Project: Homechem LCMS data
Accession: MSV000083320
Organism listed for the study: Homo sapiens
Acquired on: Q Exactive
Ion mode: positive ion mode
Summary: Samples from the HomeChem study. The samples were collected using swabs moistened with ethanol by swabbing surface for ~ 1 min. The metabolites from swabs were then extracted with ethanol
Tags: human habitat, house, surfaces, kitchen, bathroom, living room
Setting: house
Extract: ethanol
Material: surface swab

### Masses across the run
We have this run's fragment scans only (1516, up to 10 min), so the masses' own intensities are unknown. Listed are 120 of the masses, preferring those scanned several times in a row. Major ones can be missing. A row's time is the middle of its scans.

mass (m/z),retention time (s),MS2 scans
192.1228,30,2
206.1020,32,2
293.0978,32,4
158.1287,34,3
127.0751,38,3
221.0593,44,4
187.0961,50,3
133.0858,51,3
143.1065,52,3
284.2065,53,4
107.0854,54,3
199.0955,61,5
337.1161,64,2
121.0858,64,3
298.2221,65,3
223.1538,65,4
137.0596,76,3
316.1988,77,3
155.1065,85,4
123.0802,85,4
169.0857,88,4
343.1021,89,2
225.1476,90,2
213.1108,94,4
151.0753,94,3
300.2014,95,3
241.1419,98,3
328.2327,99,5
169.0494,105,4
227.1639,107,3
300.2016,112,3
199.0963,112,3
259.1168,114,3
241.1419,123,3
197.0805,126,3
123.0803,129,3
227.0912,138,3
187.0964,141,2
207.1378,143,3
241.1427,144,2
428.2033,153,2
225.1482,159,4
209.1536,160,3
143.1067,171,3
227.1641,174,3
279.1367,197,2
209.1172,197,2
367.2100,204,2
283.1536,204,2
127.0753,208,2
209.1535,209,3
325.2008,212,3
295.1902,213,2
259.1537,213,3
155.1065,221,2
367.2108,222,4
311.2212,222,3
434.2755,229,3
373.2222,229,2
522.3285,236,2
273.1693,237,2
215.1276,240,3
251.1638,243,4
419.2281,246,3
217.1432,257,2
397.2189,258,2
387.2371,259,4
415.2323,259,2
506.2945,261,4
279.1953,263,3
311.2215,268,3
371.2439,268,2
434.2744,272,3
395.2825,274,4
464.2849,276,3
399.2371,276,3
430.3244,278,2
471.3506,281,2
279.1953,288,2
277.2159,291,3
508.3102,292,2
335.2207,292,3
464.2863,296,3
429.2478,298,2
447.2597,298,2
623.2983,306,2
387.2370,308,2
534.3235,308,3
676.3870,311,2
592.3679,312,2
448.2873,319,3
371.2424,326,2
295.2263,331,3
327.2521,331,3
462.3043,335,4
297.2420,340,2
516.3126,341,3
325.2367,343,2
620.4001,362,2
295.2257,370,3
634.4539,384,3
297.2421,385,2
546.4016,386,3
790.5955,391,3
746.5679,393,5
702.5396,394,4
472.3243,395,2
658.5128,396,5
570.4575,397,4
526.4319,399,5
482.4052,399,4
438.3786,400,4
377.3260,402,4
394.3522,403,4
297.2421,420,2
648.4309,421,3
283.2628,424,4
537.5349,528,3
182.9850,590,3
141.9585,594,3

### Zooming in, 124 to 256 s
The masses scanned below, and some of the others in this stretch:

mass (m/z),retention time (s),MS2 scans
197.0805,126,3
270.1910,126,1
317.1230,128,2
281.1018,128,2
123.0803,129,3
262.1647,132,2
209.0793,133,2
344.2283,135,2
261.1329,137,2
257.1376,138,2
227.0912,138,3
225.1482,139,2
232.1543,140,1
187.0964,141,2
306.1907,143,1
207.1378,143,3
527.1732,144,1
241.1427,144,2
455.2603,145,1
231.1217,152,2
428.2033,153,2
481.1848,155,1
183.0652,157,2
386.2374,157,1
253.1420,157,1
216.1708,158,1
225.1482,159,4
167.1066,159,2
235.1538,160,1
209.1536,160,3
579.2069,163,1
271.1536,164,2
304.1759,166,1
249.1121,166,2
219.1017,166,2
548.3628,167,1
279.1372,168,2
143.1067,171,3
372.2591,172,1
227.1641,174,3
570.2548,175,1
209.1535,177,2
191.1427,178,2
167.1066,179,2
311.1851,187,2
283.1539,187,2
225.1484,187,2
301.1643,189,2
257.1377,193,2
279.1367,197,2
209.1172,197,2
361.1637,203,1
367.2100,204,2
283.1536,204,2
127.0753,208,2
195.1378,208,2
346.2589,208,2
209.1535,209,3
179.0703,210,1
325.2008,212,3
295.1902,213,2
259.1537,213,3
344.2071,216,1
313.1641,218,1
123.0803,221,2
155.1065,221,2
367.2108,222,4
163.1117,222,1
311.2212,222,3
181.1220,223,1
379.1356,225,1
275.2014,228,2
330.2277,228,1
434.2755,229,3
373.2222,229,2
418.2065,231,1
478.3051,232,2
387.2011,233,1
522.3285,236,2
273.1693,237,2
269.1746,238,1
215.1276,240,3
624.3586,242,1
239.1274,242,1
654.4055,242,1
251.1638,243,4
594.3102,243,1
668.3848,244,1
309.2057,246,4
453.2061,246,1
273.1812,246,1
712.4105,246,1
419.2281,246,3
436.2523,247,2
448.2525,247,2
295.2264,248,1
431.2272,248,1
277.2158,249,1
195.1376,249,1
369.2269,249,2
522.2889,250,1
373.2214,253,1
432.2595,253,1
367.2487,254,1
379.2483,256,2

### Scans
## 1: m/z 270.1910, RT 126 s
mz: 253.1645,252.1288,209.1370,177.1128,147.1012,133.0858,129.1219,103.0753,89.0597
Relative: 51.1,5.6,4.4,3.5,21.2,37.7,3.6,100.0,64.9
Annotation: C11H24O6, seen as [M+NH4]+; assigned to 2,5,8,11,14-Pentaoxahexadecan-16-ol, COCCOCCOCCOCCOCCO. Likely class: Organooxygen compounds.
Peak assignments: 253.1645 C11H25O6+ loss of NH3; 147.1012 C7H15O3+ (piece *CCOCCOCCOC); 133.0858 C6H13O3+; 103.0753 C5H11O2+ (piece *CCOCCOC); 89.0597 C4H9O2+
Chance of each structure for C11H24O6 [M+NH4]+: 0.95 2,5,8,11,14-Pentaoxahexadecan-16-ol, COCCOCCOCCOCCOCCO; 0.05 other

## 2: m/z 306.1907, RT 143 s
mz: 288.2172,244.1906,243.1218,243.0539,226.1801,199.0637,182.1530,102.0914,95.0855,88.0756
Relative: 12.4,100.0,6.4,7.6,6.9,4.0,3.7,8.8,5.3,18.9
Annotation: [M+H]+ of C14H27NO6; a weak lead is amiprilose, CN(C)CCCOC1C(C(O)CO)OC2OC(C)(C)OC21 or something close to it. A better scan would help confirm this.
Peak assignments: 244.1906 C13H26NO3+ loss of CH2O3; 243.1218 C12H19O5+; 226.1801 C13H24NO2+ loss of CH4O4; 102.0914 C5H12NO+; 95.0855 C7H11+; 88.0756 C4H10NO+

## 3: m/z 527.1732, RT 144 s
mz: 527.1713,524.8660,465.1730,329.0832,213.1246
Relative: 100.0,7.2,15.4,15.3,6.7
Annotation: Ion formula C22H32NaO13+; adduct and structure open.
Peak assignments: 527.1713 C22H32NaO13+ (precursor); 465.1730 C21H30NaO10+ loss of CH2O3; 329.0832 C12H18NaO9+; 213.1246 C13H18NaO+

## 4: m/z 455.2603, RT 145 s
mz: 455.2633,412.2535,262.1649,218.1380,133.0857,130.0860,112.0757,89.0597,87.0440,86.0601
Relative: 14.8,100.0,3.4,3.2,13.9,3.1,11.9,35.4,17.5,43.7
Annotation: Losses from the precursor: HNCO to 412.2535. Small ions: 133.0857 C6H13O3+, 112.0757 C6H10NO+, 89.0597 C4H9O2+, 87.0440 C4H7O2+, 86.0601 C4H8NO+. Commonly read as 89.0597 (polyethylene glycol unit), though other structures fit. Candidate ion formulas, none certain: C19H39N2O10+, score 0.15.

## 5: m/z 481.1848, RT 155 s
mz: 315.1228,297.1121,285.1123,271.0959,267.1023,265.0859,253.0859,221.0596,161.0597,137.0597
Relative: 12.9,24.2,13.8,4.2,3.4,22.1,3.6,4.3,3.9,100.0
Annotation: Best ion formula, uncertain: C27H29O8+.
Peak assignments: 315.1228 C18H19O5+; 297.1121 C18H17O4+; 285.1123 C17H17O4+; 271.0959 C16H15O4+; 265.0859 C17H13O3+; 221.0596 C15H9O2+; 137.0597 C8H9O2+

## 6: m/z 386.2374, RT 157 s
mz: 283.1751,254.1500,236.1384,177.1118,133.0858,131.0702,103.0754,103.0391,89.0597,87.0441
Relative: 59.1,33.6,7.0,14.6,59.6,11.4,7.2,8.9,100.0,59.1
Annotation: C16H36NO9+; most likely C16H32O9 as [M+NH4]+. No structure assigned.
Peak assignments: 283.1751 C12H27O7+; 254.1500 C14H22O4+•; 177.1118 C8H17O4+; 133.0858 C6H13O3+; 131.0702 C6H11O3+; 103.0754 C5H11O2+; 103.0391 C4H7O3+; 89.0597 C4H9O2+; 87.0441 C4H7O2+
Chance of each structure for C16H32O9 [M+NH4]+: 0.13 COC(=O)CCOCCOCCOCCOCCOCCOCCO; 0.87 other

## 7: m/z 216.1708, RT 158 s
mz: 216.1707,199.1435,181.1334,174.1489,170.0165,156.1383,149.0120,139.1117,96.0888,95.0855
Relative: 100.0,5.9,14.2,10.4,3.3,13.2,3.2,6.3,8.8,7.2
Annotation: [M+H]+ of C10H21N3O2; best candidate, uncertain: 9-(diaminomethylideneamino)nonanoic acid, NC(N)=NCCCCCCCCC(=O)O.
Peak assignments: 216.1707 C10H22N3O2+ (precursor); 199.1435 C10H19N2O2+ loss of NH3; 181.1334 C10H17N2O+ loss of H2O + NH3; 174.1489 C9H20NO2+ loss of CH2N2; 156.1383 C9H18NO+ loss of CH4N2O; 139.1117 C9H15O+ loss of CH7N3O; 95.0855 C7H11+
Chance of each structure for C10H21N3O2 [M+H]+: 0.50 9-(diaminomethylideneamino)nonanoic acid, NC(N)=NCCCCCCCCC(=O)O; 0.50 other

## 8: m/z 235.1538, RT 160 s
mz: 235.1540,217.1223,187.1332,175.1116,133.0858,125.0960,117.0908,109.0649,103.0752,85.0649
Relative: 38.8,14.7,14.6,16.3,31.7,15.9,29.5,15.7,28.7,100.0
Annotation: Ion formula C11H23O5+; adduct and structure open.
Peak assignments: 235.1540 C11H23O5+ (precursor); 187.1332 C10H19O3+ loss of CH4O2; 133.0858 C6H13O3+; 117.0908 C6H13O2+; 109.0649 C7H9O+; 103.0752 C5H11O2+; 85.0649 C5H9O+

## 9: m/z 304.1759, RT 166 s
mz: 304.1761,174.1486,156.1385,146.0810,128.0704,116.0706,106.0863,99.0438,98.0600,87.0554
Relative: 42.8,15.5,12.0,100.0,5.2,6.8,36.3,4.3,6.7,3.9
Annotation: Candidate ion formulas, none certain: C14H26NO6+, score 0.57. If C14H26NO6+: fragments: 174.1486 C9H20NO2+, 156.1385 C9H18NO+, 146.0810 C6H12NO3+, 128.0704 C6H10NO2+, 116.0706 C5H10NO2+, 106.0863 C4H12NO2+, 99.0438 C5H7O2+, 98.0600 C5H8NO+.

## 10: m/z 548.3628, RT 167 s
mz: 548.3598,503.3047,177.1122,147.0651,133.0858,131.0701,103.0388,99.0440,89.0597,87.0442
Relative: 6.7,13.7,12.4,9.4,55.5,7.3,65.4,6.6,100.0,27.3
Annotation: C24H54NO12+; most likely C24H50O12 as [M+NH4]+. No structure assigned. Likely class: Organooxygen compounds.
Peak assignments: 548.3598 C24H54NO12+ (precursor); 503.3047 C22H47O12+ loss of C2H7N; 177.1122 C8H17O4+; 147.0651 C6H11O4+; 133.0858 C6H13O3+; 131.0701 C6H11O3+; 103.0388 C4H7O3+; 99.0440 C5H7O2+; 89.0597 C4H9O2+; 87.0442 C4H7O2+

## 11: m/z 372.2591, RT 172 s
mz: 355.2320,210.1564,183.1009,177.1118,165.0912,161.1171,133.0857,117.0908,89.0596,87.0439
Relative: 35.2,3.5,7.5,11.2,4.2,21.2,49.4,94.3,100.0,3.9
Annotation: [M+NH4]+ of C16H34O8, probably CCOCCOCCOCCOCCOCCOCCOCCO. Likely class: Organooxygen compounds.
Peak assignments: 355.2320 C16H35O8+ loss of NH3; 183.1009 C10H15O3+; 177.1118 C8H17O4+; 165.0912 C10H13O2+; 161.1171 C8H17O3+ (piece *CCOCCOCCOCC); 133.0857 C6H13O3+; 117.0908 C6H13O2+ (piece *CCOCCOCC); 89.0596 C4H9O2+
Chance of each structure for C16H34O8 [M+NH4]+: 0.71 CCOCCOCCOCCOCCOCCOCCOCCO; 0.29 other

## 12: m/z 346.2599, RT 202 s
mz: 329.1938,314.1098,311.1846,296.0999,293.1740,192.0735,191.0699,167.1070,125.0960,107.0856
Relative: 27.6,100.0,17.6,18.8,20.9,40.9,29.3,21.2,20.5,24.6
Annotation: Best ion formula, uncertain: C18H36NO5+. A better scan would help confirm this. Much of the strong signal is not assigned to this ion.

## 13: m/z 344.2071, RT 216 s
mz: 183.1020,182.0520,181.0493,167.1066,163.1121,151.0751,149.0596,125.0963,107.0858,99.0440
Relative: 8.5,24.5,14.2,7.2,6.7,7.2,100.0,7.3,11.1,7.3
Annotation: Candidate ion formulas, none certain: C17H30NO6+, score 0.64. If C17H30NO6+: fragment formulas: 183.1020 C10H15O3+, 181.0493 C9H9O4+, 167.1066 C10H15O2+, 163.1121 C11H15O+, 151.0751 C9H11O2+, 149.0596 C9H9O2+, 107.0858 C8H11+, 99.0440 C5H7O2+.

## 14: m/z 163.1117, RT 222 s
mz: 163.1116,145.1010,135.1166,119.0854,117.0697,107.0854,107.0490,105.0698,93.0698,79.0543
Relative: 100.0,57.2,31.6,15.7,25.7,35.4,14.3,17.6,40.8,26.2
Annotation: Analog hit: Dihydrojasmonic Acid | CCCCCC1C(=O)CCC1CC(=O)O | [M+H-2H2O]+ | delta -14.0157 | -CH2. That gives C11H15O+. The scaffold is a hypothesis.
Peak assignments: 163.1116 C11H15O+ (precursor); 145.1010 C11H13+ loss of H2O; 135.1166 C10H15+ loss of CO; 119.0854 C9H11+ loss of C2H4O; 117.0697 C9H9+ loss of C2H6O; 107.0854 C8H11+ loss of C3H4O; 107.0490 C7H7O+ loss of C4H8; 105.0698 C8H9+ loss of C3H6O; 93.0698 C7H9+ loss of C4H6O; 79.0543 C6H7+ loss of C5H8O

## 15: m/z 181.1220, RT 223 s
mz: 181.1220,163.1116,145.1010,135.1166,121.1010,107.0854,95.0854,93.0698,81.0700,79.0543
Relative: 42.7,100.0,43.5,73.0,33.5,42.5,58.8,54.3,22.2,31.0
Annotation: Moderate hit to Dihydroactinidiolide, O1C(=O)C=C2C(C)(C)CCCC12C; C11H16O2 as [M+H]+. The formula is firmer than the structure. Compound class: Benzofurans.
Peak assignments: 181.1220 C11H17O2+ (precursor); 163.1116 C11H15O+ loss of H2O; 145.1010 C11H13+ loss of 2 H2O; 135.1166 C10H15+ loss of CH2O2; 121.1010 C9H13+ loss of C2H4O2; 107.0854 C8H11+ loss of C3H6O2; 95.0854 C7H11+ loss of C4H6O2; 93.0698 C7H9+ loss of C4H8O2; 81.0700 C6H9+; 79.0543 C6H7+

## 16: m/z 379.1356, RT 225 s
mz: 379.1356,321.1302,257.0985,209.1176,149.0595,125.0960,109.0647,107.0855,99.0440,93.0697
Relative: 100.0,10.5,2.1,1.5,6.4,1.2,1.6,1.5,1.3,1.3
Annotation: C17H24NaO8+; most likely C17H24O8 as [M+Na]+. No structure assigned.
Peak assignments: 379.1356 C17H24NaO8+ (precursor); 321.1302 C15H22NaO6+ loss of C2H2O2; 257.0985 C10H18NaO6+; 209.1176 C12H17O3+; 149.0595 C9H9O2+; 109.0647 C7H9O+; 107.0855 C8H11+; 99.0440 C5H7O2+; 93.0697 C7H9+

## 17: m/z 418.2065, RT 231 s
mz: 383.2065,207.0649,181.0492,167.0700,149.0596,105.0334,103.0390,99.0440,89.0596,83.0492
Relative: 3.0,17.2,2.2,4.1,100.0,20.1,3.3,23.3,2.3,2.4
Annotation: C19H32NO9+; most likely C19H28O9 as [M+NH4]+. No structure assigned. Likely class: Benzene and substituted derivatives.
Peak assignments: 207.0649 C11H11O4+; 167.0700 C9H11O3+; 149.0596 C9H9O2+; 105.0334 C7H5O+; 99.0440 C5H7O2+
Chance of each structure for C19H28O9 [M+NH4]+: 0.40 O=C(O)COCCOCCOCCOCCOCCOC(=O)c1ccccc1; 0.60 other

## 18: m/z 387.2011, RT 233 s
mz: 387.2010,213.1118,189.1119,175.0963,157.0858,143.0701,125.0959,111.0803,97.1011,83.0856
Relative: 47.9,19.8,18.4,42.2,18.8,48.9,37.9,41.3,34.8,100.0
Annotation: Best ion formula, uncertain: C19H31O8+.
Peak assignments: 387.2010 C19H31O8+ (precursor); 213.1118 C11H17O4+; 189.1119 C9H17O4+; 175.0963 C8H15O4+; 157.0858 C8H13O3+; 143.0701 C7H11O3+; 111.0803 C7H11O+; 97.1011 C7H13+; 83.0856 C6H11+

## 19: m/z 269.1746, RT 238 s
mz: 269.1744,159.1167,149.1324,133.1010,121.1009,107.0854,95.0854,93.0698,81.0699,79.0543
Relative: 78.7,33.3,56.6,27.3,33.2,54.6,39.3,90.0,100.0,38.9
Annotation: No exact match. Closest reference: Dodecanedioic acid, O=C(O)CCCCCCCCCCC(=O)O ([M+H-H2O]+ 213.1485), shifted by +56.0262 (+C3H4O). Ion formula C15H25O4+. Treat the relationship as a lead only.
Peak assignments: 269.1744 C15H25O4+ (precursor); 159.1167 C12H15+; 149.1324 C11H17+; 133.1010 C10H13+; 121.1009 C9H13+; 107.0854 C8H11+; 95.0854 C7H11+; 93.0698 C7H9+; 81.0699 C6H9+; 79.0543 C6H7+

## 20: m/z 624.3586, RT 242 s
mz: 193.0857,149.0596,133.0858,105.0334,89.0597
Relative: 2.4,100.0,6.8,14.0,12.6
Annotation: C29H54NO13+; most likely C29H50O13 as [M+NH4]+. No structure assigned.
Peak assignments: 149.0596 C9H9O2+; 133.0858 C6H13O3+; 105.0334 C7H5O+; 89.0597 C4H9O2+
Chance of each structure for C29H50O13 [M+NH4]+: 0.21 O=C(OCCOCCOCCOCCOCCOCCOCCOCCOCCOCCOCCO)c1ccccc1 (in silico); 0.79 other

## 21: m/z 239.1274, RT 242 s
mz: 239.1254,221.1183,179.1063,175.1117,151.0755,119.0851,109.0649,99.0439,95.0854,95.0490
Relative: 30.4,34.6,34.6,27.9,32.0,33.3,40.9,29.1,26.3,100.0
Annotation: Ion formula C13H19O4+; adduct and structure open.
Peak assignments: 239.1254 C13H19O4+ (precursor); 179.1063 C11H15O2+ loss of C2H4O2; 175.1117 C12H15O+ loss of CH2O2 + H2O; 151.0755 C9H11O2+ loss of C4H8O2; 119.0851 C9H11+; 109.0649 C7H9O+; 99.0439 C5H7O2+; 95.0854 C7H11+; 95.0490 C6H7O+

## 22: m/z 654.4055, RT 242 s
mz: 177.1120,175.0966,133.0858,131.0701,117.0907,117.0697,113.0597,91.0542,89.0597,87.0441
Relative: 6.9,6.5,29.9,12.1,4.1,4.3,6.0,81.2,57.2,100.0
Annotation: [M+NH4]+ of C31H56O13; best candidate, uncertain: OCCOCCOCCOCCOCCOCCOCCOCCOCCOCCOCCOCCOCc1ccccc1.
Peak assignments: 177.1120 C8H17O4+; 175.0966 C8H15O4+; 133.0858 C6H13O3+; 131.0701 C6H11O3+; 117.0907 C6H13O2+; 117.0697 C9H9+; 113.0597 C6H9O2+; 91.0542 C7H7+; 89.0597 C4H9O2+; 87.0441 C4H7O2+
Chance of each structure for C31H56O13 [M+NH4]+: 0.54 OCCOCCOCCOCCOCCOCCOCCOCCOCCOCCOCCOCCOCc1ccccc1; 0.46 other

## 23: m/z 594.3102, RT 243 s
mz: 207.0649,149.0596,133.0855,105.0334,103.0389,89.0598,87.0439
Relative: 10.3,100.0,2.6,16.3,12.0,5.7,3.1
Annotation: [M+NH4]+ of C27H44O13, probably O=C(O)COCCOCCOCCOCCOCCOCCOCCOCCOCCOC(=O)c1ccccc1. Likely class: Benzene and substituted derivatives.
Peak assignments: 207.0649 C11H11O4+; 149.0596 C9H9O2+ (piece *CCOC(=O)c1ccccc1); 105.0334 C7H5O+ benzoyl; 103.0389 C4H7O3+ (piece *CCOCC(=O)O); 89.0598 C4H9O2+
Chance of each structure for C27H44O13 [M+NH4]+: 0.76 O=C(O)COCCOCCOCCOCCOCCOCCOCCOCCOCCOC(=O)c1ccccc1; 0.24 other

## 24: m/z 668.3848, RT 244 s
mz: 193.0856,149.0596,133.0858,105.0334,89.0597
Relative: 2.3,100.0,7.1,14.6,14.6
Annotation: [M+NH4]+ of C31H54O14, probably O=C(OCCOCCOCCOCCOCCOCCOCCOCCOCCOCCOCCOCCO)c1ccccc1. Likely class: Benzene and substituted derivatives.
Peak assignments: 149.0596 C9H9O2+ (piece *CCOC(=O)c1ccccc1); 133.0858 C6H13O3+ (piece *CCOCCOCCO); 105.0334 C7H5O+ benzoyl; 89.0597 C4H9O2+ (piece *CCOCCO)
Chance of each structure for C31H54O14 [M+NH4]+: 0.72 O=C(OCCOCCOCCOCCOCCOCCOCCOCCOCCOCCOCCOCCO)c1ccccc1; 0.28 other

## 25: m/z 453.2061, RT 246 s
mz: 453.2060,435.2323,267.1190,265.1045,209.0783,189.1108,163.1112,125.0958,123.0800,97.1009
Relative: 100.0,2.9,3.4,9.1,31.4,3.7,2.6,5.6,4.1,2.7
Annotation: Small ions: 97.1009 C7H13+.

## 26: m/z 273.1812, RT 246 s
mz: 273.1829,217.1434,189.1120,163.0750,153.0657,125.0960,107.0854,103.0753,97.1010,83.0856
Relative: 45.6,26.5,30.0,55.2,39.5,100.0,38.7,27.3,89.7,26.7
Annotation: Formula only (level 4): ion C13H25N2O4+; adduct uncertain.
Peak assignments: 273.1829 C13H25N2O4+ (precursor); 217.1434 C11H21O4+ loss of C2H4N2; 189.1120 C9H17O4+ loss of C4H8N2; 163.0750 C10H11O2+; 107.0854 C8H11+; 103.0753 C5H11O2+; 97.1010 C7H13+; 83.0856 C6H11+

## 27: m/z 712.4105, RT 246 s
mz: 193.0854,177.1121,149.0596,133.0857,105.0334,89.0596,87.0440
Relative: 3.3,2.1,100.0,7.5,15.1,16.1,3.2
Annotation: Candidate ion formulas, none certain: C33H62NO15+, score 0.78. The first would be C33H58O15 as [M+NH4]+. If C33H62NO15+: assigned ions: 149.0596 C9H9O2+, 133.0857 C6H13O3+, 105.0334 C7H5O+, 89.0596 C4H9O2+.

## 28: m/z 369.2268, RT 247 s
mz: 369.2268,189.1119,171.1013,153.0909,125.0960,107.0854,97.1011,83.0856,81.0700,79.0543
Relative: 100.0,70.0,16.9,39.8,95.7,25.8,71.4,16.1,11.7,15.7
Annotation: Ion formula C20H33O6+; adduct and structure open.
Peak assignments: 369.2268 C20H33O6+ (precursor); 189.1119 C9H17O4+; 171.1013 C9H15O3+; 153.0909 C9H13O2+; 107.0854 C8H11+; 97.1011 C7H13+; 83.0856 C6H11+; 81.0700 C6H9+; 79.0543 C6H7+

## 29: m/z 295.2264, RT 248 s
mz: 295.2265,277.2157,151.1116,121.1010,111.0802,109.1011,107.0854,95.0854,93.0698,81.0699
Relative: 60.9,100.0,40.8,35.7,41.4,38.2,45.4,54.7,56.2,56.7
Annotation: Ion formula C18H31O3+; adduct and structure open.
Peak assignments: 295.2265 C18H31O3+ (precursor); 277.2157 C18H29O2+ loss of H2O; 151.1116 C10H15O+; 121.1010 C9H13+; 111.0802 C7H11O+; 109.1011 C8H13+; 107.0854 C8H11+; 95.0854 C7H11+; 93.0698 C7H9+; 81.0699 C6H9+

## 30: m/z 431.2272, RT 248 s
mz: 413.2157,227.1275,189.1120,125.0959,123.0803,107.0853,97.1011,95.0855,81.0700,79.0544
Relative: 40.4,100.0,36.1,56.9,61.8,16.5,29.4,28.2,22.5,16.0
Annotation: Ion formula C21H35O9+; adduct and structure open.
Peak assignments: 413.2157 C21H33O8+ loss of H2O; 227.1275 C12H19O4+; 189.1120 C9H17O4+; 123.0803 C8H11O+; 107.0853 C8H11+; 97.1011 C7H13+; 95.0855 C7H11+; 81.0700 C6H9+; 79.0544 C6H7+

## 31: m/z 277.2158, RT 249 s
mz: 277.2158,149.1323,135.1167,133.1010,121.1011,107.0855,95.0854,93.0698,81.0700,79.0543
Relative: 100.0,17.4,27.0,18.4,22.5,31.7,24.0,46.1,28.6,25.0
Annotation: Ion formula C18H29O2+; adduct and structure open.
Peak assignments: 277.2158 C18H29O2+ (precursor); 149.1323 C11H17+; 135.1167 C10H15+; 133.1010 C10H13+; 121.1011 C9H13+; 107.0855 C8H11+; 95.0854 C7H11+; 93.0698 C7H9+; 81.0700 C6H9+; 79.0543 C6H7+

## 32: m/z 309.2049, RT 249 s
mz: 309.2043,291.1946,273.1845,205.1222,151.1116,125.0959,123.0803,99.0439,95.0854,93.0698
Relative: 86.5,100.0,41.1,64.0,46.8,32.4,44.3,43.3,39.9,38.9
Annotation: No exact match. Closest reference: FA 18:3;O2 ([M+H-H2O]+ 293.2111), shifted by +15.9949 (+O). Ion formula C18H29O4+. Treat the relationship as a lead only.
Peak assignments: 309.2043 C18H29O4+ (precursor); 291.1946 C18H27O3+ loss of H2O; 205.1222 C13H17O2+; 151.1116 C10H15O+; 123.0803 C8H11O+; 99.0439 C5H7O2+; 95.0854 C7H11+; 93.0698 C7H9+

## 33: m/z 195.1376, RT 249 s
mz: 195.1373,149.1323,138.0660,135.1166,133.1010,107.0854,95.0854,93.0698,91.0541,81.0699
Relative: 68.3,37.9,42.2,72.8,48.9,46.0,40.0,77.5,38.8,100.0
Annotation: Ion formula C12H19O2+; adduct and structure open.
Peak assignments: 195.1373 C12H19O2+ (precursor); 149.1323 C11H17+ loss of CH2O2; 135.1166 C10H15+ loss of C2H4O2; 133.1010 C10H13+ loss of C2H6O2; 107.0854 C8H11+ loss of C4H8O2; 95.0854 C7H11+; 93.0698 C7H9+; 91.0541 C7H7+; 81.0699 C6H9+

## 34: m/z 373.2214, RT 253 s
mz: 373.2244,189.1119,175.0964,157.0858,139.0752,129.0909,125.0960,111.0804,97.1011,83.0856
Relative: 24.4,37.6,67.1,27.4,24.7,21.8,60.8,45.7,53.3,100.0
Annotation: Best ion formula, uncertain: C19H33O7+. Another ion of the same compound would help confirm this.
Peak assignments: 373.2244 C19H33O7+ (precursor); 189.1119 C9H17O4+; 175.0964 C8H15O4+; 157.0858 C8H13O3+; 139.0752 C8H11O2+; 129.0909 C7H13O2+; 111.0804 C7H11O+; 97.1011 C7H13+; 83.0856 C6H11+

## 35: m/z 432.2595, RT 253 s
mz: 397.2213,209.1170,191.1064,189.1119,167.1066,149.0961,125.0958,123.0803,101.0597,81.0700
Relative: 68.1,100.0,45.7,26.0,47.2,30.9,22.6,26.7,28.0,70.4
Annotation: C21H38NO8+; most likely C21H34O8 as [M+NH4]+. No structure assigned.
Peak assignments: 397.2213 C21H33O7+ loss of H2O + NH3; 209.1170 C12H17O3+; 191.1064 C12H15O2+; 189.1119 C9H17O4+; 167.1066 C10H15O2+; 149.0961 C10H13O+; 123.0803 C8H11O+; 101.0597 C5H9O2+; 81.0700 C6H9+

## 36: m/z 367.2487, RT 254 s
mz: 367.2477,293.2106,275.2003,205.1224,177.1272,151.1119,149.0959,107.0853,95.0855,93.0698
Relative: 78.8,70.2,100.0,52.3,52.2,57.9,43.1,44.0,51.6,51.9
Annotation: Best ion formula, uncertain: C21H35O5+.
Peak assignments: 367.2477 C21H35O5+ (precursor); 293.2106 C18H29O3+ loss of C3H6O2; 275.2003 C18H27O2+ loss of C3H8O3; 205.1224 C13H17O2+; 177.1272 C12H17O+; 151.1119 C10H15O+; 149.0959 C10H13O+; 107.0853 C8H11+; 95.0855 C7H11+; 93.0698 C7H9+

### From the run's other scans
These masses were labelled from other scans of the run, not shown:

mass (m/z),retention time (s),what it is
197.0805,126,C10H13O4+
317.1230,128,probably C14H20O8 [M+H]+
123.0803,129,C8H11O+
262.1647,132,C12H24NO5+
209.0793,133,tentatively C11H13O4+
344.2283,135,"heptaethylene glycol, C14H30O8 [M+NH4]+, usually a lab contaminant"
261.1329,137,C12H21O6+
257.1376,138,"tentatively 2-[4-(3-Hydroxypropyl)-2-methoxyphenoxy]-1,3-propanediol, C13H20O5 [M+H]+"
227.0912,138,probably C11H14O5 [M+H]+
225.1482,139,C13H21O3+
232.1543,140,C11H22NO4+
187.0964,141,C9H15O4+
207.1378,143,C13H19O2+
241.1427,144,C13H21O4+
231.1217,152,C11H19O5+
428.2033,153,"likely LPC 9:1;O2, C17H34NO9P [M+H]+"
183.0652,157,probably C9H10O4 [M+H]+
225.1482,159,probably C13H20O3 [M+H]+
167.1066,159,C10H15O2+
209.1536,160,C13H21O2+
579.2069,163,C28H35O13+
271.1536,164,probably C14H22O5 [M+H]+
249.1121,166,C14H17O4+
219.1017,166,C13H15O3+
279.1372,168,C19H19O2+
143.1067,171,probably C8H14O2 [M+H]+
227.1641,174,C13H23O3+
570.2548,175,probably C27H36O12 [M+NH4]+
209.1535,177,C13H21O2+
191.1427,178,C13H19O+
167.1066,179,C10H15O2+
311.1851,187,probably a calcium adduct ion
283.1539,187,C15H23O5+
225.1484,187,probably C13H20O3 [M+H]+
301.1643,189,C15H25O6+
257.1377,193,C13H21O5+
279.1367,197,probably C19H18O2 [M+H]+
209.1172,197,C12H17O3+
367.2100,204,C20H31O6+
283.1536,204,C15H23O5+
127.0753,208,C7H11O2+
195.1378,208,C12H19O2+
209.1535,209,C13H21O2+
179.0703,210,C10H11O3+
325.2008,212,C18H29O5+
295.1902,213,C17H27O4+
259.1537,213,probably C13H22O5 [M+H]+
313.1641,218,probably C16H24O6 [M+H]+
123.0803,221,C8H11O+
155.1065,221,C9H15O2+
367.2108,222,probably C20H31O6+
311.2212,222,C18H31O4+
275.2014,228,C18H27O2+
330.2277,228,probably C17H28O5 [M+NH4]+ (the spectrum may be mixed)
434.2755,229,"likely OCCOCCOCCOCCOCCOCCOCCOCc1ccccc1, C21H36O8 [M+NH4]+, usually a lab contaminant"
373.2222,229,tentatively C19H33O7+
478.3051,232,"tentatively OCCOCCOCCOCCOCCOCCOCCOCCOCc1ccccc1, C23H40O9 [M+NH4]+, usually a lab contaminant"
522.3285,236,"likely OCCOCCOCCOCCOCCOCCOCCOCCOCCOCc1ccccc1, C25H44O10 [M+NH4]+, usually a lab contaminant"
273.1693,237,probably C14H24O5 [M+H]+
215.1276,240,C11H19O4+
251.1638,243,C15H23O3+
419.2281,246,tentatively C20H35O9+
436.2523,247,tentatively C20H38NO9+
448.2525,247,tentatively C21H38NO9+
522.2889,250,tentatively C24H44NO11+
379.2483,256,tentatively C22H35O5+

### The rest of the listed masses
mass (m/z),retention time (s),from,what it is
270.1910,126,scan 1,"2,5,8,11,14-Pentaoxahexadecan-16-ol, C11H24O6 [M+NH4]+, usually a lab contaminant"
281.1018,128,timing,probably [M+H-2H2O]+ of the molecule that gives 317.1230 (C14H20O8)
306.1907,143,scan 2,"tentatively amiprilose or an isomer, C14H27NO6 [M+H]+"
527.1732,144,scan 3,C22H32NaO13+
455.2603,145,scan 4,unknown
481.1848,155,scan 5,tentatively C27H29O8+
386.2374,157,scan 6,probably C16H32O9 [M+NH4]+
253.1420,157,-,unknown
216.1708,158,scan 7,"tentatively 9-(diaminomethylideneamino)nonanoic acid, C10H21N3O2 [M+H]+"
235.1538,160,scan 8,C11H23O5+
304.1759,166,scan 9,unknown
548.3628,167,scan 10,"probably C24H50O12 [M+NH4]+, in a PEG-type series, so probably a contaminant"
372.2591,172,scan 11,"likely CCOCCOCCOCCOCCOCCOCCOCCO, C16H34O8 [M+NH4]+, usually a lab contaminant"
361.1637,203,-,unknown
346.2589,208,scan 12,tentatively C18H36NO5+ (the spectrum may be mixed)
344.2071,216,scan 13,unknown
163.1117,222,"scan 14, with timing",probably [M+H-H2O]+ of the molecule that gives 181.1220 (tentatively Dihydroactinidiolide or an isomer)
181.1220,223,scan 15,"tentatively Dihydroactinidiolide or an isomer, C11H16O2 [M+H]+"
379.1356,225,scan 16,probably C17H24O8 [M+Na]+
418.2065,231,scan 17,probably C19H28O9 [M+NH4]+
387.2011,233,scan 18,tentatively C19H31O8+
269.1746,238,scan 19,C15H25O4+
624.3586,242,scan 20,probably C29H50O13 [M+NH4]+
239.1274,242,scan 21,C13H19O4+
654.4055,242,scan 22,"tentatively OCCOCCOCCOCCOCCOCCOCCOCCOCCOCCOCCOCCOCc1ccccc1, C31H56O13 [M+NH4]+, usually a lab contaminant"
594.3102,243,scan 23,"likely O=C(O)COCCOCCOCCOCCOCCOCCOCCOCCOCCOC(=O)c1ccccc1, C27H44O13 [M+NH4]+, usually a lab contaminant"
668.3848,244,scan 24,"likely O=C(OCCOCCOCCOCCOCCOCCOCCOCCOCCOCCOCCOCCO)c1ccccc1, C31H54O14 [M+NH4]+, usually a lab contaminant"
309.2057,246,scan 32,C18H29O4+
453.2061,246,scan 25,unknown
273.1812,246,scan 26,C13H25N2O4+
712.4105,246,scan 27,unknown
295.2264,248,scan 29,C18H31O3+
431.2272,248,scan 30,C21H35O9+
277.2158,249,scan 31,C18H29O2+
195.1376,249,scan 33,C12H19O2+
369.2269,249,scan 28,C20H33O6+
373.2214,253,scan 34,tentatively C19H33O7+
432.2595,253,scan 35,probably C21H34O8 [M+NH4]+
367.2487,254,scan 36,tentatively C21H35O5+

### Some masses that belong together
- At 128 s, 2 masses probably come from one molecule, C14H20O8: 317.1230 [M+H]+ and 281.1018 [M+H-2H2O]+.
- At 223 s, 2 masses probably come from one molecule, tentatively Dihydroactinidiolide or an isomer (C11H16O2): 181.1220 [M+H]+ and 163.1117 [M+H-H2O]+.